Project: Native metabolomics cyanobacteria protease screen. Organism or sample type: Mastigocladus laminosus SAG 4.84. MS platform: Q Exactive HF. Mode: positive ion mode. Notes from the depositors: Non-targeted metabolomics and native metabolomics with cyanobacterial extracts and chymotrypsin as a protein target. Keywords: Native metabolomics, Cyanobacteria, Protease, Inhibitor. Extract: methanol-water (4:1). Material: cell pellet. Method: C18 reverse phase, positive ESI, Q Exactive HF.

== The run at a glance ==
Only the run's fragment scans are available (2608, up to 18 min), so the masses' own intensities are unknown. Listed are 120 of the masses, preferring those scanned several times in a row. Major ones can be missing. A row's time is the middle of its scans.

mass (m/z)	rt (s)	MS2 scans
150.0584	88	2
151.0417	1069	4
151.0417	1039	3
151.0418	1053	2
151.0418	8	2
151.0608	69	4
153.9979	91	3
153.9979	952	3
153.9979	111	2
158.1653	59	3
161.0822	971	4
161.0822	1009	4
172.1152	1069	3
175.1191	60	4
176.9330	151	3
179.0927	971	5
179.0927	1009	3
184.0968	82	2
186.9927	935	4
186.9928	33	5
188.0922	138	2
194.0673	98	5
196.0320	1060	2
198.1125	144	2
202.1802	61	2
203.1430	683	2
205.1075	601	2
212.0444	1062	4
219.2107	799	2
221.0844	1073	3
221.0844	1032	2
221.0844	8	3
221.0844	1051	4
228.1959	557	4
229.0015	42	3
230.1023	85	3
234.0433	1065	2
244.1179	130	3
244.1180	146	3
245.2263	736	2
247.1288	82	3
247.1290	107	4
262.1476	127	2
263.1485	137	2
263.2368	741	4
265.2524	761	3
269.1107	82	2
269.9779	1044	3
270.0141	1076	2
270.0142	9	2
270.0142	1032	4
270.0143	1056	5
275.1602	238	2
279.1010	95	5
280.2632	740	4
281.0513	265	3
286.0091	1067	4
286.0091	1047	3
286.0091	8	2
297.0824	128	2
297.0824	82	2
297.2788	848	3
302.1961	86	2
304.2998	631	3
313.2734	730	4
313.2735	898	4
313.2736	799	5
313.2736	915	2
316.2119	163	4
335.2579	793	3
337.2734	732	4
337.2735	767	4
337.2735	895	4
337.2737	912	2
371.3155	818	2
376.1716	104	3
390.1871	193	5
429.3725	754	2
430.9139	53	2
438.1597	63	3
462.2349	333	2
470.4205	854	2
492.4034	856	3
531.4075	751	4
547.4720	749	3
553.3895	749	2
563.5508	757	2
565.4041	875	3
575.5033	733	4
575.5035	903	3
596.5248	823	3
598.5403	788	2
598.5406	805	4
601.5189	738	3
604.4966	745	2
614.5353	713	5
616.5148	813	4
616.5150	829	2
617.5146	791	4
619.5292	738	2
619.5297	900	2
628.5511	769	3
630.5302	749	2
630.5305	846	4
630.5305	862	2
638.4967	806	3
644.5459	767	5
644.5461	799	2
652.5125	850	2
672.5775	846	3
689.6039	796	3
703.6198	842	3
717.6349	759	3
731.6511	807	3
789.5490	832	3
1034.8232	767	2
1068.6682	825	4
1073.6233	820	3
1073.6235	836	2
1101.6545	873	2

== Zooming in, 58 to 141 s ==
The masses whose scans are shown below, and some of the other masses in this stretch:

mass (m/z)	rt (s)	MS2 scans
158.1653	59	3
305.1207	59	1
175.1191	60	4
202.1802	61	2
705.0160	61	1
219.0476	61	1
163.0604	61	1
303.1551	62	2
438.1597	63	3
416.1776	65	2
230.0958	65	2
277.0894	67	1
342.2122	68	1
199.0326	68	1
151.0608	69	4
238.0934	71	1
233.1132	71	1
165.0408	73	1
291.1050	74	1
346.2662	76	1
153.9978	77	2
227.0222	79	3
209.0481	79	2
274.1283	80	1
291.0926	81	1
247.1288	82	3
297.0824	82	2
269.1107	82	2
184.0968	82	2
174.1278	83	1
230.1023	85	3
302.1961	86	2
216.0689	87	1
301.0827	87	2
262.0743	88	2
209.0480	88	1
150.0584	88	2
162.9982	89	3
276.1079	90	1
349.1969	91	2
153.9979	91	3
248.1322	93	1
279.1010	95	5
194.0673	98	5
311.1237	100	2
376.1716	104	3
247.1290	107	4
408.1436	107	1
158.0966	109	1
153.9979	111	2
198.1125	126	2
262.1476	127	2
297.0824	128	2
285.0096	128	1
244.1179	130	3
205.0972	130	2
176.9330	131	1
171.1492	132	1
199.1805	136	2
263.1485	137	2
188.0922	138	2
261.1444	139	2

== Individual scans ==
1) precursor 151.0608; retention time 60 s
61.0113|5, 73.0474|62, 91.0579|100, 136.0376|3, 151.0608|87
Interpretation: Tentative composition C6H15S2+. Estimated probability 0.65.
Chance of each structure for C6H15S2 [M]+: CC[S+](CC)CCS (in silico) (0.20); none of these (0.80)
Peaks: 151.0608 C6H15S2+ precursor; 91.0579 C4H11S+ (loss of C2H4S); 61.0113 C2H5S+ (loss of C4H10S)

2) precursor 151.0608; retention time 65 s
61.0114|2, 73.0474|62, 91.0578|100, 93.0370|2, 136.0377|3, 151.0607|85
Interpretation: Tentative composition C6H15S2+. Estimated probability 0.65.
Chance of each structure for C6H15S2 [M]+: CC[S+](CC)CCS (in silico) (0.20); none of these (0.80)
Peaks: 151.0607 C6H15S2+ precursor; 91.0578 C4H11S+ (loss of C2H4S)

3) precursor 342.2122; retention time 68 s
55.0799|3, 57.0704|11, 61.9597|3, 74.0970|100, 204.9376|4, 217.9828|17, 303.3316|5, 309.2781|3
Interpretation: Fragments with one fitting formula: 74.0970 C4H12N+, 57.0704 C4H9+. Ranked ion formulas (unconfirmed): C14H32NO8+, score 0.57.

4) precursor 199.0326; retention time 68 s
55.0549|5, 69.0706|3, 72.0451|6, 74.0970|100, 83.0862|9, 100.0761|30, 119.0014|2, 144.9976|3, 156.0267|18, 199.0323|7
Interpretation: Mass differences fit HNCO to 156.0267. Fragments with one fitting formula: 72.0451 C3H6NO+.

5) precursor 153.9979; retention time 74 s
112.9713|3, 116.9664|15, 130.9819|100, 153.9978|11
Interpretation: Likely inorganic or metal-containing ion. Estimated probability 0.80.

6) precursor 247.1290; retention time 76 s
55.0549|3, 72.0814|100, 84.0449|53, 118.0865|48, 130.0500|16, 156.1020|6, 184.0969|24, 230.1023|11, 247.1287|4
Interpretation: [M+H]+ of C10H18N2O5, probably gamma-glutamylvaline, CC(C)C(NC(=O)CCC(N)C(=O)O)C(=O)O. Estimated probability 0.71. Class: Carboxylic acids and derivatives.
Chance of each structure for C10H18N2O5 [M+H]+: gamma-glutamylvaline, CC(C)C(NC(=O)CCC(N)C(=O)O)C(=O)O (0.71); 2-amino-5-[[(1S)-1-carboxybutyl]amino]-5-oxopentanoic acid, CCCC(NC(=O)CCC(N)C(=O)O)C(=O)O (0.04); none of these (0.25)
Peaks: 247.1287 C10H19N2O5+ precursor; 230.1023 C10H16NO5+ (loss of NH3); 184.0969 C9H14NO3+ (loss of CH5NO2); 156.1020 C8H14NO2+ (loss of C2H5NO3); 130.0500 C5H8NO3+; 118.0865 C5H12NO2+; 84.0449 C4H6NO+; 72.0814 C4H10N+ valine immonium

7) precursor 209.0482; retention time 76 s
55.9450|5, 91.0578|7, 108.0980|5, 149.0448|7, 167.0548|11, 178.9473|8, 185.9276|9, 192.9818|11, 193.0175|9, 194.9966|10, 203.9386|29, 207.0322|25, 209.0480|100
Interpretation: Likely siloxane background ion. A better scan would help confirm this. Estimated probability 0.93.

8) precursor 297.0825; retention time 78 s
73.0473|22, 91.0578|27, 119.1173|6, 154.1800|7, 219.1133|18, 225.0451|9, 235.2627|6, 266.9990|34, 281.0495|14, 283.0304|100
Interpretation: Likely iron adduct ion: FeC10H25O4S+. Estimated probability 0.68.

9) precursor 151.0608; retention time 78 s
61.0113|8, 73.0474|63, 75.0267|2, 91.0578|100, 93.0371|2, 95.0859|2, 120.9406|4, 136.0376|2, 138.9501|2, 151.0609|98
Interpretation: Tentative composition C6H15S2+. Estimated probability 0.65.
Chance of each structure for C6H15S2 [M]+: CC[S+](CC)CCS (in silico) (0.20); none of these (0.80)
Peaks: 151.0609 C6H15S2+ precursor; 91.0578 C4H11S+ (loss of C2H4S); 61.0113 C2H5S+ (loss of C4H10S)

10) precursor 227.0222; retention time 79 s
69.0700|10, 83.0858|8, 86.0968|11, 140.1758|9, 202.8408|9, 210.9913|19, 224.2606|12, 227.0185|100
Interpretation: Likely inorganic or metal-containing ion. A better scan would help confirm this. Estimated probability 0.78.

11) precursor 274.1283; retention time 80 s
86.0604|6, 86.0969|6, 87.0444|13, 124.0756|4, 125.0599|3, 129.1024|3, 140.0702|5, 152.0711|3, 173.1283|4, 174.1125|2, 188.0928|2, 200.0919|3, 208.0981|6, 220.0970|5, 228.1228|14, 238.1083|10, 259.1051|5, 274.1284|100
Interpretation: Tentative composition C12H20NO6+. Estimated probability 0.83.
Chance of each structure for C12H19NO6 [M+H]+: Mycosporine-GABA, COC1=C(NCCCC(=O)O)CC(O)(CO)CC1=O (0.29); CCOC(=O)C1OC1C(=O)NC(C(=O)O)C(C)CC (0.06); none of these (0.65)
Peaks: 274.1284 C12H20NO6+ precursor; 259.1051 C11H17NO6+•; 238.1083 C12H16NO4+ (loss of 2 H2O); 228.1228 C11H18NO4+ (loss of CH2O2); 220.0970 C12H14NO3+ (loss of 3 H2O); 208.0981 C11H14NO3+; 200.0919 C9H14NO4+ (loss of C3H6O2); 188.0928 C8H14NO4+ (loss of C4H6O2); 174.1125 C8H16NO3+; 152.0711 C8H10NO2+; 140.0702 C7H10NO2+; 125.0599 C7H9O2+; 124.0756 C7H10NO+; 87.0444 C4H7O2+; 86.0969 C5H12N+; 86.0604 C4H8NO+

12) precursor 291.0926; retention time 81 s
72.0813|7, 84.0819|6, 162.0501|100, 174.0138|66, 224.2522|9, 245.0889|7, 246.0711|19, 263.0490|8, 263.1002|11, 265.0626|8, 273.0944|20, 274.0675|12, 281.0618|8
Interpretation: Comes out with scan 6, and together they fit one molecule, C10H18N2O5, as [M+H]+ there and [M+2Na-H]+ here. Going by this scan only: Mass differences fit NH3 to 274.0675, CH3NO to 246.0711, C5H7NO3 to 162.0501. Fragments with one fitting formula: 72.0813 C4H10N+. Ranked ion formulas (unconfirmed): C11H20N2O3PS+, score 0.11.

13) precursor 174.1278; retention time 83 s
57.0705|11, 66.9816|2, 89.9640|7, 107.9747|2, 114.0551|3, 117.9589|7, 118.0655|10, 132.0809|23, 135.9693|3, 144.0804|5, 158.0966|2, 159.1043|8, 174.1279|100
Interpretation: [M+H]+ of C12H15N; best candidate, uncertain: 2,2,4-Trimethyl-1,2-dihydroquinoline, CC1=CC(C)(C)Nc2ccccc21. Estimated probability 0.64.
Chance of each structure for C12H15N [M+H]+: 2,2,4-Trimethyl-1,2-dihydroquinoline, CC1=CC(C)(C)Nc2ccccc21 (0.64); 3-tert-butyl-1H-indole, CC(C)(C)c1c[nH]c2ccccc12 (0.06); 2-tert-butyl-3H-indole, CC(C)(C)C1=Nc2ccccc2C1 (0.04); none of these (0.26)
Peaks: 174.1279 C12H16N+ precursor; 159.1043 C11H13N+•; 158.0966 C11H12N+ (loss of CH4); 144.0804 C10H10N+ (loss of C2H6); 132.0809 C9H10N+ (loss of C3H6); 118.0655 C8H8N+ (loss of C4H8); 57.0705 C4H9+

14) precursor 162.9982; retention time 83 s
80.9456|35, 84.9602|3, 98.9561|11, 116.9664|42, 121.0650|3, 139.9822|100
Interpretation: Likely inorganic or metal-containing ion. Estimated probability 0.80.

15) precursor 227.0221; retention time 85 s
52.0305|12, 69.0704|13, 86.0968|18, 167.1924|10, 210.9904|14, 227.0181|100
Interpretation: Likely inorganic or metal-containing ion. A better scan would help confirm this. Estimated probability 0.78.

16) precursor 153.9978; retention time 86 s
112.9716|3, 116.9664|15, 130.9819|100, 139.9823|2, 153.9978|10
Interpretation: Likely inorganic or metal-containing ion. Estimated probability 0.80.

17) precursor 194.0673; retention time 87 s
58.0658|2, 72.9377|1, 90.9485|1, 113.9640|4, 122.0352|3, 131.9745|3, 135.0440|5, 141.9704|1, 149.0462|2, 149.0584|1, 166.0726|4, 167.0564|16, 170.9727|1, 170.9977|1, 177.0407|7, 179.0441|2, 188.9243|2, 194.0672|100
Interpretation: [M+H]+ of C7H7N5O2; best candidate, uncertain: 6-(hydroxymethyl)-2-imino-1H-pteridin-4-ol, N=c1nc(O)c2nc(CO)cnc2[nH]1. Estimated probability 0.62.
Chance of each structure for C7H7N5O2 [M+H]+: 6-(hydroxymethyl)-2-imino-1H-pteridin-4-ol, N=c1nc(O)c2nc(CO)cnc2[nH]1 (0.62); none of these (0.38)
Peaks: 194.0672 C7H8N5O2+ precursor; 177.0407 C7H5N4O2+ (loss of NH3); 167.0564 C6H7N4O2+ (loss of HCN); 166.0726 C6H8N5O+ (loss of CO); 149.0462 C6H5N4O+ (loss of CH3NO); 135.0440 C6H5N3O+•; 122.0352 C5H4N3O+ (loss of C2H4N2O)

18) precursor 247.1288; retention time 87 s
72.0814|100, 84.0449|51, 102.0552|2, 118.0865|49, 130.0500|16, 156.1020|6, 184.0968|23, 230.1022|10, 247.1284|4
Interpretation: [M+H]+ of C10H18N2O5, probably gamma-glutamylvaline, CC(C)C(NC(=O)CCC(N)C(=O)O)C(=O)O. Estimated probability 0.71. Class: Carboxylic acids and derivatives.
Chance of each structure for C10H18N2O5 [M+H]+: gamma-glutamylvaline, CC(C)C(NC(=O)CCC(N)C(=O)O)C(=O)O (0.71); 2-amino-5-[[(1S)-1-carboxybutyl]amino]-5-oxopentanoic acid, CCCC(NC(=O)CCC(N)C(=O)O)C(=O)O (0.04); none of these (0.25)
Peaks: 247.1284 C10H19N2O5+ precursor; 230.1022 C10H16NO5+ (loss of NH3); 184.0968 C9H14NO3+ (loss of CH5NO2); 156.1020 C8H14NO2+ (loss of C2H5NO3); 130.0500 C5H8NO3+; 118.0865 C5H12NO2+; 84.0449 C4H6NO+; 72.0814 C4H10N+ valine immonium

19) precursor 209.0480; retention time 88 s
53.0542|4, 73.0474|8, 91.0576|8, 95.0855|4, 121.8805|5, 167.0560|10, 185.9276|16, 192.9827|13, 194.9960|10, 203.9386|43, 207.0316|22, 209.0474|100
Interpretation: Likely inorganic or metal-containing ion. A better scan would help confirm this. Estimated probability 0.78.

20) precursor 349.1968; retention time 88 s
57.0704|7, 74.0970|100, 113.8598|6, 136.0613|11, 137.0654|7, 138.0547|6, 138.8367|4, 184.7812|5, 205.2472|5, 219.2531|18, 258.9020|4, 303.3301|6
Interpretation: Fragments with one fitting formula: 74.0970 C4H12N+, 57.0704 C4H9+. Ranked ion formulas (unconfirmed): C15H29N2O7+, score 0.29.

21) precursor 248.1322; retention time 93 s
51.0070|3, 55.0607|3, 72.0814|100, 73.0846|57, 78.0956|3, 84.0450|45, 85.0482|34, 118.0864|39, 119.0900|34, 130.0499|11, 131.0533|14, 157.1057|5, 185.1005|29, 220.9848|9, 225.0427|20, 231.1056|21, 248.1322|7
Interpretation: Composition C10H19N2O5+; not identified further. What was isolated is the M+1 isotope of that ion.

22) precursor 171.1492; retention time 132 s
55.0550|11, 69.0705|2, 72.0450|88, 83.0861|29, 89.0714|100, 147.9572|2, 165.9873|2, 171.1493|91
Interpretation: Likely formula C9H18N2O ([M+H]+, ion C9H19N2O+). Estimated probability 0.90.
Chance of each structure for C9H18N2O [M+H]+: 3-Cyclohexyl-1,1-dimethylurea, CN(C)C(=O)NC1CCCCC1 (0.28); none of these (0.72)
Peaks: 171.1493 C9H19N2O+ precursor; 89.0714 C3H9N2O+ (loss of C6H10); 83.0861 C6H11+ (loss of C3H8N2O); 72.0450 C3H6NO+ (loss of C6H13N); 55.0550 C4H7+

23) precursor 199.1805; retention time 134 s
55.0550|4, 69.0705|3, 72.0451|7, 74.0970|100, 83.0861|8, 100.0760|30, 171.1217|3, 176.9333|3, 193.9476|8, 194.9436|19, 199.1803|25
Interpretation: Likely formula C11H22N2O ([M+H]+, ion C11H23N2O+). Estimated probability 0.94.
Chance of each structure for C11H22N2O [M+H]+: 3-cyclohexyl-1,1-diethylurea, CCN(CC)C(=O)NC1CCCCC1 (0.20); none of these (0.80)
Peaks: 199.1803 C11H23N2O+ precursor; 100.0760 C5H10NO+ (loss of C6H13N); 83.0861 C6H11+; 74.0970 C4H12N+; 72.0451 C3H6NO+; 55.0550 C4H7+

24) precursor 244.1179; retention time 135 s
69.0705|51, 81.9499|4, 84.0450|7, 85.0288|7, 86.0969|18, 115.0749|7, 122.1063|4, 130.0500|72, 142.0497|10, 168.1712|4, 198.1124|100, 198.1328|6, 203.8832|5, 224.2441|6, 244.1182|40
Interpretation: Likely formula C11H17NO5 ([M+H]+, ion C11H18NO5+). Estimated probability 0.72. Class: Carboxylic acids and derivatives.
Peaks: 244.1182 C11H18NO5+ precursor; 198.1124 C10H16NO3+ (loss of CH2O2); 142.0497 C6H8NO3+; 130.0500 C5H8NO3+; 115.0749 C6H11O2+; 86.0969 C5H12N+; 85.0288 C4H5O2+; 84.0450 C4H6NO+; 69.0705 C5H9+

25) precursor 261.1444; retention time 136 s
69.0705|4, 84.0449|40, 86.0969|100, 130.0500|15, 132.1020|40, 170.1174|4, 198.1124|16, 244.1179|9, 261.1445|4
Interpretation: gamma-Glutamylleucine, C11H20N2O5, [M+H]+, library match (level 2). SMILES CC(C)CC(NC(=O)CCC(N)C(=O)O)C(=O)O No standard was run, so an isomer is possible.
Peaks: 261.1445 C11H21N2O5+ precursor; 244.1179 C11H18NO5+ (loss of NH3); 198.1124 C10H16NO3+ (loss of CH5NO2); 170.1174 C9H16NO2+ (loss of C2H5NO3); 132.1020 C6H14NO2+; 130.0500 C5H8NO3+; 86.0969 C5H12N+; 84.0449 C4H6NO+

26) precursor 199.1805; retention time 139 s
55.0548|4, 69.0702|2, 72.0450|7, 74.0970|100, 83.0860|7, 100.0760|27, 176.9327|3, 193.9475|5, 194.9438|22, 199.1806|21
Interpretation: Likely formula C11H22N2O ([M+H]+, ion C11H23N2O+). Estimated probability 0.94.
Chance of each structure for C11H22N2O [M+H]+: 3-cyclohexyl-1,1-diethylurea, CCN(CC)C(=O)NC1CCCCC1 (0.20); none of these (0.80)
Peaks: 199.1806 C11H23N2O+ precursor; 100.0760 C5H10NO+ (loss of C6H13N); 83.0860 C6H11+; 74.0970 C4H12N+; 72.0450 C3H6NO+

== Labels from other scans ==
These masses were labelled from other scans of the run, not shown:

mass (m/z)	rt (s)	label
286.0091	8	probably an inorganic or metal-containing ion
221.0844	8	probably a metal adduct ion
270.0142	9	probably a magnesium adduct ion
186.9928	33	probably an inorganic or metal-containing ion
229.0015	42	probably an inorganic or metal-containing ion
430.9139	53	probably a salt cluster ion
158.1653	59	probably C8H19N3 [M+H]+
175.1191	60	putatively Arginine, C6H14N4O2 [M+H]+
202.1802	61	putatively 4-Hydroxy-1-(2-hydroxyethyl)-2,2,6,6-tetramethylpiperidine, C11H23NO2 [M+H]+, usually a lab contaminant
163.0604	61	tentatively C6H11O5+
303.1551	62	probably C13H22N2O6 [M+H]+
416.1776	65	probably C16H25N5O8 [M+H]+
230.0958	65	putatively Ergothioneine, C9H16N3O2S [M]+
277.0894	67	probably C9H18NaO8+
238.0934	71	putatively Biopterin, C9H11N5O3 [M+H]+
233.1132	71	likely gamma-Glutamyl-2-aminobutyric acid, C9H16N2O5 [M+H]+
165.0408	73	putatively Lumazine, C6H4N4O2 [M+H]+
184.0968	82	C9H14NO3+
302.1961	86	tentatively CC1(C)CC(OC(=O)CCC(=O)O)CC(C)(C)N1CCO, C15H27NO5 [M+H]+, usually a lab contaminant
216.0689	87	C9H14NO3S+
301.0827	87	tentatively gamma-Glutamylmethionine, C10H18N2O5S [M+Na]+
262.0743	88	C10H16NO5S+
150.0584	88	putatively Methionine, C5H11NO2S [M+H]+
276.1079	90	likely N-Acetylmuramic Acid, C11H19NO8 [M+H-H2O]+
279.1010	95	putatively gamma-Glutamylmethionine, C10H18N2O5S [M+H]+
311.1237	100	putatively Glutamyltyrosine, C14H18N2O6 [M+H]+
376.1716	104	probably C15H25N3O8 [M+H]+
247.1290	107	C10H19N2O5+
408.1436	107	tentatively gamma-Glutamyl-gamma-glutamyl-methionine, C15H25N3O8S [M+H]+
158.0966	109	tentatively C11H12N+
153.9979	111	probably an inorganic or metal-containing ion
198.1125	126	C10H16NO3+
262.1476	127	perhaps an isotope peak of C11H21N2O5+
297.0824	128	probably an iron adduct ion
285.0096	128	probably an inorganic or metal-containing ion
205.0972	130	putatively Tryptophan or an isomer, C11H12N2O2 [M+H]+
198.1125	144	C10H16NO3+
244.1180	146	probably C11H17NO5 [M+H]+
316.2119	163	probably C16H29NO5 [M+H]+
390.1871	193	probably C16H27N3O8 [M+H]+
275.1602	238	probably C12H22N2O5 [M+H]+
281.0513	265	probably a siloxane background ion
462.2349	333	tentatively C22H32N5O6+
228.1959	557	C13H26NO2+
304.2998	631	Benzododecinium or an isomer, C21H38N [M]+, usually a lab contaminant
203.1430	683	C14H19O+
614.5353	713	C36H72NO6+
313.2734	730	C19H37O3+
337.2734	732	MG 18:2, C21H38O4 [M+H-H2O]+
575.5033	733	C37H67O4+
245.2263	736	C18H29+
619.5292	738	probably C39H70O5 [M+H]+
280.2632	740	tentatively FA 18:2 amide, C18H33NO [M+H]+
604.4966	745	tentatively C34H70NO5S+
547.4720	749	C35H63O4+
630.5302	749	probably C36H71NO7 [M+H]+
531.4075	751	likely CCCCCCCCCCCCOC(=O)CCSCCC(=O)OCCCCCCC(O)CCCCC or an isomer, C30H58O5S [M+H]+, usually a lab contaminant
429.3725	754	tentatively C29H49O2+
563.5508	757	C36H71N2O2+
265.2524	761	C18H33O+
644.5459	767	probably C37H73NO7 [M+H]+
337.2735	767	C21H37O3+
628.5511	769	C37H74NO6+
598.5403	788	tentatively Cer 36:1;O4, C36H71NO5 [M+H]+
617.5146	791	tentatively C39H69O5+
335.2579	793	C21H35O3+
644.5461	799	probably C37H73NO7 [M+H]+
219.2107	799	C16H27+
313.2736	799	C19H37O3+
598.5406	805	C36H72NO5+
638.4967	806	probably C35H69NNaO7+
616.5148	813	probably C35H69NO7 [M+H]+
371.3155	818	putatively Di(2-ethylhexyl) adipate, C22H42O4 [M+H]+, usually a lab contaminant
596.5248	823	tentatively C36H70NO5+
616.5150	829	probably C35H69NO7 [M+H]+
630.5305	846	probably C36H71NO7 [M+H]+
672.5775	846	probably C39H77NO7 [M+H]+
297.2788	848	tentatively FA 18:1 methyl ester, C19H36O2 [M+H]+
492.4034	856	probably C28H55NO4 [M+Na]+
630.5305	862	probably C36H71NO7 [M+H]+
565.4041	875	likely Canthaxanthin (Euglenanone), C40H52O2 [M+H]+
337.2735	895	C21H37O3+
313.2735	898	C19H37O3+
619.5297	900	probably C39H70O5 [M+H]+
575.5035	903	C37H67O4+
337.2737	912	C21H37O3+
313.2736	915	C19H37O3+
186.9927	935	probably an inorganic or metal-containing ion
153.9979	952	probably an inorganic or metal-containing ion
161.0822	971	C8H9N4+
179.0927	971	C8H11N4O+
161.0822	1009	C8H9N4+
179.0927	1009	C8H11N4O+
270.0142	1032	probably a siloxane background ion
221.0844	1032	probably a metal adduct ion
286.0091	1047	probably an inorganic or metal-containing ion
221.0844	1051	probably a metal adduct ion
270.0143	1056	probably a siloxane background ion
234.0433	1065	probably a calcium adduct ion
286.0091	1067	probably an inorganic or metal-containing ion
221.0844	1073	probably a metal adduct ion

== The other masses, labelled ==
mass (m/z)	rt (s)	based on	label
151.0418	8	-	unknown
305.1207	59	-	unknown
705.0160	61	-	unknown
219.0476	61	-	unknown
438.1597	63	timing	probably [M+Na]+ of the molecule that gives 416.1776 (C16H25N5O8)
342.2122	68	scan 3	unknown
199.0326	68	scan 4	unknown
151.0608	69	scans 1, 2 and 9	tentatively C6H15S2+
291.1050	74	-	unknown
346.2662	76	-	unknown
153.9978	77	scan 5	probably an inorganic or metal-containing ion
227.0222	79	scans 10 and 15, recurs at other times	probably an inorganic or metal-containing ion (perhaps background, or a peak's tail)
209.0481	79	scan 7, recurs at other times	probably a siloxane background ion (perhaps background, or a peak's tail)
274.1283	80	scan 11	tentatively C12H20NO6+
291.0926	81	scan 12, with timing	probably [M+2Na-H]+ of the molecule that gives 247.1288 (likely gamma-glutamylvaline)
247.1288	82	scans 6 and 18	likely gamma-glutamylvaline, C10H18N2O5 [M+H]+
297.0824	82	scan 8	probably an iron adduct ion
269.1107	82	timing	probably [M+Na]+ of the molecule that gives 247.1288 (likely gamma-glutamylvaline)
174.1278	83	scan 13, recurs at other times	tentatively 2,2,4-Trimethyl-1,2-dihydroquinoline, C12H15N [M+H]+, usually a lab contaminant (perhaps background, or a peak's tail)
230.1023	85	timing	probably [M+H-NH3]+ of the molecule that gives 247.1288 (likely gamma-glutamylvaline)
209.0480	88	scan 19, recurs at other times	probably an inorganic or metal-containing ion (perhaps background, or a peak's tail)
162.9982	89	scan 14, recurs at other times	probably an inorganic or metal-containing ion (perhaps background, or a peak's tail)
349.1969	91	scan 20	unknown
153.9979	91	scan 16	probably an inorganic or metal-containing ion
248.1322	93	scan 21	perhaps an isotope peak of C10H19N2O5+
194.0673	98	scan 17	tentatively 6-(hydroxymethyl)-2-imino-1H-pteridin-4-ol, C7H7N5O2 [M+H]+
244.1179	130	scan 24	probably C11H17NO5 [M+H]+
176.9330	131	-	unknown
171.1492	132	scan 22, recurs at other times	probably C9H18N2O [M+H]+ (perhaps background, or a peak's tail)
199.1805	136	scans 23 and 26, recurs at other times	probably C11H22N2O [M+H]+ (perhaps background, or a peak's tail)
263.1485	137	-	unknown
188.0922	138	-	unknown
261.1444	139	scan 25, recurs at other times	putatively gamma-Glutamylleucine or an isomer, C11H20N2O5 [M+H]+ (perhaps background, or a peak's tail)
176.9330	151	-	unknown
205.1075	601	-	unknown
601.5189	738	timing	probably [M+H-H2O]+ of the molecule that gives 619.5292 (C39H70O5)
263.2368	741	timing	probably [M+H-NH3]+ of the molecule that gives 280.2632 (tentatively FA 18:2 amide)
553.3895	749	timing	probably [M+Na]+ of the molecule that gives 531.4075 (likely CCCCCCCCCCCCOC(=O)CCSCCC(=O)OCCCCCCC(O)CCCCC or an isomer), usually a lab contaminant
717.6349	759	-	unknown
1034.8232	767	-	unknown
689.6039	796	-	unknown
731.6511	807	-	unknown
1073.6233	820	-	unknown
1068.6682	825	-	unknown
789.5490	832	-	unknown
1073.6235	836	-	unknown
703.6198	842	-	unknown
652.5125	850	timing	probably [M+Na]+ of the molecule that gives 630.5305 (C36H71NO7)
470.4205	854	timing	probably [M+H]+ of the molecule that gives 492.4034 (C28H55NO4)
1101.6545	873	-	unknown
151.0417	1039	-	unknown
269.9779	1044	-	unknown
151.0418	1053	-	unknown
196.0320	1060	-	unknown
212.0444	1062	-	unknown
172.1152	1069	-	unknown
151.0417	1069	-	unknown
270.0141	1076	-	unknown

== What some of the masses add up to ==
- At 65 s, 2 masses probably come from one molecule, C16H25N5O8: 416.1776 [M+H]+ and 438.1597 [M+Na]+.
- At 82 s, 4 masses probably come from one molecule, likely gamma-glutamylvaline (C10H18N2O5): 247.1288 [M+H]+, 269.1107 [M+Na]+, 291.0926 [M+2Na-H]+ and 230.1023 [M+H-NH3]+.
- At 738 s, 2 masses probably come from one molecule, C39H70O5: 619.5292 [M+H]+ and 601.5189 [M+H-H2O]+.
- At 740 s, 2 masses probably come from one molecule, tentatively FA 18:2 amide (C18H33NO): 280.2632 [M+H]+ and 263.2368 [M+H-NH3]+.
- At 751 s, 2 masses probably come from one molecule, likely CCCCCCCCCCCCOC(=O)CCSCCC(=O)OCCCCCCC(O)CCCCC or an isomer (C30H58O5S), usually a lab contaminant: 531.4075 [M+H]+ and 553.3895 [M+Na]+.
- At 846 s, 2 masses probably come from one molecule, C36H71NO7: 630.5305 [M+H]+ and 652.5125 [M+Na]+.
- At 856 s, 2 masses probably come from one molecule, C28H55NO4: 492.4034 [M+Na]+ and 470.4205 [M+H]+.